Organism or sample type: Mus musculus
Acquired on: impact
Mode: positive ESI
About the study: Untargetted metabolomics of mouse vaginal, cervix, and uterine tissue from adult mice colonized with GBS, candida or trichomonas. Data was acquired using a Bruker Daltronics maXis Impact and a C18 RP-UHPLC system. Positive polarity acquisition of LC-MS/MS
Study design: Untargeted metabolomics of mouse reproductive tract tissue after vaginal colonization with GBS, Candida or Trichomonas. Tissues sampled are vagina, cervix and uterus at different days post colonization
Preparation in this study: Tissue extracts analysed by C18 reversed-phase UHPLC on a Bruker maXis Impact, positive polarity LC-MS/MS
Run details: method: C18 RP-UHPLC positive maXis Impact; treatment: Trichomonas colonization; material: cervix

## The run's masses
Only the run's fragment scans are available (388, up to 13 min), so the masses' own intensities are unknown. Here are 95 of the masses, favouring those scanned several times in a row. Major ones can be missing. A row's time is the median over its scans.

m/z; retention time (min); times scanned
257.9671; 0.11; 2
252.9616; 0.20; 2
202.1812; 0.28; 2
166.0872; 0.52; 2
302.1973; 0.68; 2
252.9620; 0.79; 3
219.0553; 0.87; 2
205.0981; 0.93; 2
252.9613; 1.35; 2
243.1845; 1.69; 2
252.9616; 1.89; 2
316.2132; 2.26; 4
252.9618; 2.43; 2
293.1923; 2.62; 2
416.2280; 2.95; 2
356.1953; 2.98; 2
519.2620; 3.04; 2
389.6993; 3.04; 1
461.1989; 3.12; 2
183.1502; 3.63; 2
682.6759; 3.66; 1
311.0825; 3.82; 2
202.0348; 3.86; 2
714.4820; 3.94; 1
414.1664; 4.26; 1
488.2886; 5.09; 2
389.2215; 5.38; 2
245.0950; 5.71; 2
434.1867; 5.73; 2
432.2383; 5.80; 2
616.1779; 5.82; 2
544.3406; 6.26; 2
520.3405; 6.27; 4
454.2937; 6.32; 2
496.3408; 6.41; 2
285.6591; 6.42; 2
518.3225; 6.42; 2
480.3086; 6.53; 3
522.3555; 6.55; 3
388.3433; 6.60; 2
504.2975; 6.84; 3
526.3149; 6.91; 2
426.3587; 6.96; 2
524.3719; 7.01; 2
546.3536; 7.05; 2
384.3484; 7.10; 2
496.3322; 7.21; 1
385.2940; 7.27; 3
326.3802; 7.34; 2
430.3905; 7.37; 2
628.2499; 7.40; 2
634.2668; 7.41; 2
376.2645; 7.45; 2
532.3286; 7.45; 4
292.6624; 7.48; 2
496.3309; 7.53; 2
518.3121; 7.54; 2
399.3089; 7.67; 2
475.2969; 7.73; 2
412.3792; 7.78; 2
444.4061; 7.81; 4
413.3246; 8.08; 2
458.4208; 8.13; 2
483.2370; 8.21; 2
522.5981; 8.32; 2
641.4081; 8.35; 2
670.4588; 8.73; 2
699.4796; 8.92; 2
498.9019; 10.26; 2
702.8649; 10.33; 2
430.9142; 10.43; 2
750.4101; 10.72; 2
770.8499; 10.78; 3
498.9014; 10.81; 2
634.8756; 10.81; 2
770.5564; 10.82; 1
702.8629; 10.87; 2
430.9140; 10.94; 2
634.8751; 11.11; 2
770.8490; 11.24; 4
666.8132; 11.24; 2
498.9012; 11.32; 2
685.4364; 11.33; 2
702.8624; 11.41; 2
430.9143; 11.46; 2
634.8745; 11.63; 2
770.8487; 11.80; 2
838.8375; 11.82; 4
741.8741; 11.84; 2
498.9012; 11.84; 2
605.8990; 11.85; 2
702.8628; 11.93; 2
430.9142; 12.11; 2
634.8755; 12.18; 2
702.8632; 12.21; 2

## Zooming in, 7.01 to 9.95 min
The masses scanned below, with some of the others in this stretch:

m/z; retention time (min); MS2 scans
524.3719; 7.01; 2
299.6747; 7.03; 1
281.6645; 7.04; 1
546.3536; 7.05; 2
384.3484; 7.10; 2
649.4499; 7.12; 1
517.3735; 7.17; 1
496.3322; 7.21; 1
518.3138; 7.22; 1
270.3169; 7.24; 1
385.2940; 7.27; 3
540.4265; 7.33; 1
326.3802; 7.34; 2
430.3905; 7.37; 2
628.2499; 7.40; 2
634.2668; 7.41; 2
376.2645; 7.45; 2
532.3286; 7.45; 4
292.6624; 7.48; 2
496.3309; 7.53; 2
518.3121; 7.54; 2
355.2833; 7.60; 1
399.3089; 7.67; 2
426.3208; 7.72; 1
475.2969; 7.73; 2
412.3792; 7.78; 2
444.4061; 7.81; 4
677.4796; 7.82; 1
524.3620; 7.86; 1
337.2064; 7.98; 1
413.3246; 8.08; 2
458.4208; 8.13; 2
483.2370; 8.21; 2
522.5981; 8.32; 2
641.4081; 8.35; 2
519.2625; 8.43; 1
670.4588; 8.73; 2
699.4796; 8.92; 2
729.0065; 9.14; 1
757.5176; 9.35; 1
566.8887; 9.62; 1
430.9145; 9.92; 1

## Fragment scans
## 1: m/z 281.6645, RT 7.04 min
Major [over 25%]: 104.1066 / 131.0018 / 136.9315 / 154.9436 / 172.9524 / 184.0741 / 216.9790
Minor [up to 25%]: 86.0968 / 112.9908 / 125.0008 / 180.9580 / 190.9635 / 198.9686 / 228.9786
Likely inorganic or metal-containing ion. A better scan would help confirm this. Confidence 0.75.

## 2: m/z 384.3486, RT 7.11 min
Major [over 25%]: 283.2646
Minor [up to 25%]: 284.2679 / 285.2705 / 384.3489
Tentative composition C23H46NO3+. Confidence 0.85.
Peaks:
- 384.3489 C23H46NO3+ precursor
- 283.2646 C18H35O2+

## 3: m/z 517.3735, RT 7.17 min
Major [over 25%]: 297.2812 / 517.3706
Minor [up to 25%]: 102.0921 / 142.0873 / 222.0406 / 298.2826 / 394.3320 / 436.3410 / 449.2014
Tentative composition C26H54NaO8+. Another ion of the same compound would help confirm this. Confidence 0.60.
Peaks:
- 517.3706 C26H54NaO8+ precursor
- 297.2812 C19H37O2+

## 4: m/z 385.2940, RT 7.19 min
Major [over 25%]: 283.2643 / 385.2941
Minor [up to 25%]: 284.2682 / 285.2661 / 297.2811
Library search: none. Tentative formulas, best first: C22H41O5+, score 0.24.

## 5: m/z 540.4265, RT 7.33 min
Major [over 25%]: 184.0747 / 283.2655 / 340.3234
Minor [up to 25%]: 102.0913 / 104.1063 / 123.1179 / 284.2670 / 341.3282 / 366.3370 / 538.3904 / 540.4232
Ion C31H58NO6+, likely [M+H]+ of C31H57NO6; structure open. Confidence 0.75. Class: Fatty Acyls. A better scan would help confirm this.
Chance of each structure for C31H57NO6 [M+H]+:
- 0.18 CCCCCCCCCCCCCCCC(=O)OCCN1C(C)(C)CC(OC(=O)CCC(=O)O)CC1(C)C (in silico)
- 0.82 something else
Peaks:
- 540.4232 C31H58NO6+ precursor
- 366.3370 C23H44NO2+
- 340.3234 C21H42NO2+
- 283.2655 C18H35O2+
- 123.1179 C9H15+
- 102.0913 C5H12NO+

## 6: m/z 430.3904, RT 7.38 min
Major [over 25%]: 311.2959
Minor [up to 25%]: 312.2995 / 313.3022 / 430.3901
[M]+ of C25H52NO4; a weak lead is bis(2-hydroxyethyl)-methyl-(2-octadecanoyloxyethyl)azanium, CCCCCCCCCCCCCCCCCC(=O)OCC[N+](C)(CCO)CCO or something close to it. Confidence 0.62.
Peaks:
- 430.3901 C25H52NO4+ precursor
- 311.2959 C20H39O2+

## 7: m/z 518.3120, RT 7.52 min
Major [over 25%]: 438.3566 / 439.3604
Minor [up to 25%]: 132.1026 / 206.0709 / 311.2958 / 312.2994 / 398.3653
Ion C24H49NNaO7S+, likely [M+Na]+ of C24H49NO7S; structure open. Confidence 0.89.
Chance of each structure for C24H49NO7S [M+Na]+:
- 0.21 CCCCCCCCCCCCCCCCCC(=O)OCCN(CCO)CCOS(=O)(=O)O (in silico)
- 0.79 something else
Peaks:
- 438.3566 C24H49NNaO4+ (SO3 lost)
- 311.2958 C20H39O2+
- 132.1026 C6H14NO2+

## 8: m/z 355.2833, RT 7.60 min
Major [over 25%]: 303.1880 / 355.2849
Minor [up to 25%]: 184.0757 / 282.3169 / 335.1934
Tentative composition C21H39O4+. A better scan would help confirm this.

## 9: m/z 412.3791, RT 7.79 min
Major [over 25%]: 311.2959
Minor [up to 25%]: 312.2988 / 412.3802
Tentative composition C25H50NO3+. Confidence 0.74.
Chance of each structure for C25H50NO3 [M]+:
- 0.24 2-(4-methylmorpholin-4-ium-4-yl)ethyl octadecanoate, CCCCCCCCCCCCCCCCCC(=O)OCC[N+]1(C)CCOCC1
- 0.76 something else
Peaks:
- 412.3802 C25H50NO3+ precursor
- 311.2959 C20H39O2+

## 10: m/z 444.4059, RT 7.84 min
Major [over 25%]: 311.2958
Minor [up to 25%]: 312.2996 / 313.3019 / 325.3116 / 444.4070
Tentative composition C26H54NO4+. Confidence 0.68.
Chance of each structure for C26H54NO4 [M]+:
- 0.11 CCCCCCCCCCCCCCCCCC(=O)OCC[N+](C)(C)CCOCCO (in silico)
- 0.89 something else
Peaks:
- 444.4070 C26H54NO4+ precursor
- 325.3116 C21H41O2+
- 311.2958 C20H39O2+

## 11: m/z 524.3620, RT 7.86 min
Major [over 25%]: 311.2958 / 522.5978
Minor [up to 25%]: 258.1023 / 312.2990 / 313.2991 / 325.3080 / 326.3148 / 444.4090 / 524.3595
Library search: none. Tentative formulas, best first: C26H54NO7S+, score 0.09.

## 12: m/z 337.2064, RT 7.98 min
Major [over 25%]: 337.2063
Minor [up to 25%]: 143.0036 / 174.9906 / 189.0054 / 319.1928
Tentative composition C19H30ClN2O+. A better scan would help confirm this.

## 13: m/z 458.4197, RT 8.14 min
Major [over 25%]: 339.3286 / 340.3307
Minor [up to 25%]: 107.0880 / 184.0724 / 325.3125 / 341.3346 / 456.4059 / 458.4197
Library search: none. Tentative formulas, best first: C27H56NO4+, score 0.38.

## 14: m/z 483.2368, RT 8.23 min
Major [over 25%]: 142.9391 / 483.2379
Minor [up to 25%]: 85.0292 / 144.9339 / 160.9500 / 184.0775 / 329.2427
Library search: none. Tentative formulas, best first: C22H44O5PS2+, score 0.39.

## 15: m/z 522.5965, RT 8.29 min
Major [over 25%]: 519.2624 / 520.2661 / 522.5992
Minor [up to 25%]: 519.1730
Tentative composition C36H76N+. A better scan would help confirm this. Some main peaks are unassigned, so the spectrum may be mixed.

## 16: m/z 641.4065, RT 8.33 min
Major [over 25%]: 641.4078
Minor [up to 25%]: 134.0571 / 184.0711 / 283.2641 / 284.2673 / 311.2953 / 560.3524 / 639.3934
Tentative composition C36H58NaO8+. A better scan would help confirm this.

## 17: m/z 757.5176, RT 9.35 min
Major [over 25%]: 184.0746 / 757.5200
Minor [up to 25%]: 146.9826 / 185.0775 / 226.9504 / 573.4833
Tentatively the lipid PS O-34:5 (C40H70NO9P, [M+NH4]+). A better scan would help confirm this. Confidence 0.55.
Peaks:
- 757.5200 C40H74N2O9P+ precursor
- 184.0746 C5H15NO4P+

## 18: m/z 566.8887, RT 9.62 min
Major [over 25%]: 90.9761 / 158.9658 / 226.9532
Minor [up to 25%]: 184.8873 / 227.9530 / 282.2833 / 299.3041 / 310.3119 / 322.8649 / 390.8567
Likely salt cluster ion. Confidence 0.80.

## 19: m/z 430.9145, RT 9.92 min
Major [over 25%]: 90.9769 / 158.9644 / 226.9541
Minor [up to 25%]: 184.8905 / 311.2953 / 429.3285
Likely salt cluster ion. Confidence 0.84.

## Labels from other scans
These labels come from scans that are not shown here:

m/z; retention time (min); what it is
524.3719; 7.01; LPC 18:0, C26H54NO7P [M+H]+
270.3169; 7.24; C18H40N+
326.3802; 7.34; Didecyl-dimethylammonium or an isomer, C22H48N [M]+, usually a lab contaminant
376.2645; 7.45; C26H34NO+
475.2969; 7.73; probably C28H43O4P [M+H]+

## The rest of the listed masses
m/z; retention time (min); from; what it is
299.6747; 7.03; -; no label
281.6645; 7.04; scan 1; probably an inorganic or metal-containing ion
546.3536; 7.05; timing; probably [M+Na]+ of the molecule that gives 524.3719 (LPC 18:0)
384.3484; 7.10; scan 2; tentatively C23H46NO3+
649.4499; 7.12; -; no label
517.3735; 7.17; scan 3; tentatively C26H54NaO8+
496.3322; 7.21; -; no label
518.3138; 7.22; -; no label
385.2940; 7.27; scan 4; no label
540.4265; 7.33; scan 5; probably C31H57NO6 [M+H]+
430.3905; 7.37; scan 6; tentatively bis(2-hydroxyethyl)-methyl-(2-octadecanoyloxyethyl)azanium or an isomer, C25H52NO4 [M]+, usually a lab contaminant
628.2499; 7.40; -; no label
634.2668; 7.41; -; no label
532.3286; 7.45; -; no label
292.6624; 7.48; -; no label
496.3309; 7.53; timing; probably [M+H]+ of the molecule that gives 518.3121 (C24H49NO7S)
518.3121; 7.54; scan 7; probably C24H49NO7S [M+Na]+
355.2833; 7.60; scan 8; tentatively C21H39O4+
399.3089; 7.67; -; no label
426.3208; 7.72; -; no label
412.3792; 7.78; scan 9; tentatively C25H50NO3+
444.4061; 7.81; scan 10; tentatively C26H54NO4+
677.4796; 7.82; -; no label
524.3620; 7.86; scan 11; no label
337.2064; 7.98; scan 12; tentatively C19H30ClN2O+
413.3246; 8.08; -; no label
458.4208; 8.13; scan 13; no label
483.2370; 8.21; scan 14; no label
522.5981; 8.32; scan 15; tentatively C36H76N+ (the spectrum may be mixed)
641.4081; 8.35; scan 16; tentatively C36H58NaO8+
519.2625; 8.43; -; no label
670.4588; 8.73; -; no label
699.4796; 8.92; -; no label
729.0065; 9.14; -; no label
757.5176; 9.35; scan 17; tentatively PS O-34:5, C40H70NO9P [M+NH4]+
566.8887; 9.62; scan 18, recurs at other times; probably a salt cluster ion (perhaps background, or a peak's tail)
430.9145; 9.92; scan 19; probably a salt cluster ion

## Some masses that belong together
- At 7.01 min, 2 masses probably come from one molecule, LPC 18:0 (C26H54NO7P): 524.3719 [M+H]+ and 546.3536 [M+Na]+.
- At 7.54 min, 2 masses probably come from one molecule, C24H49NO7S: 518.3121 [M+Na]+ and 496.3309 [M+H]+.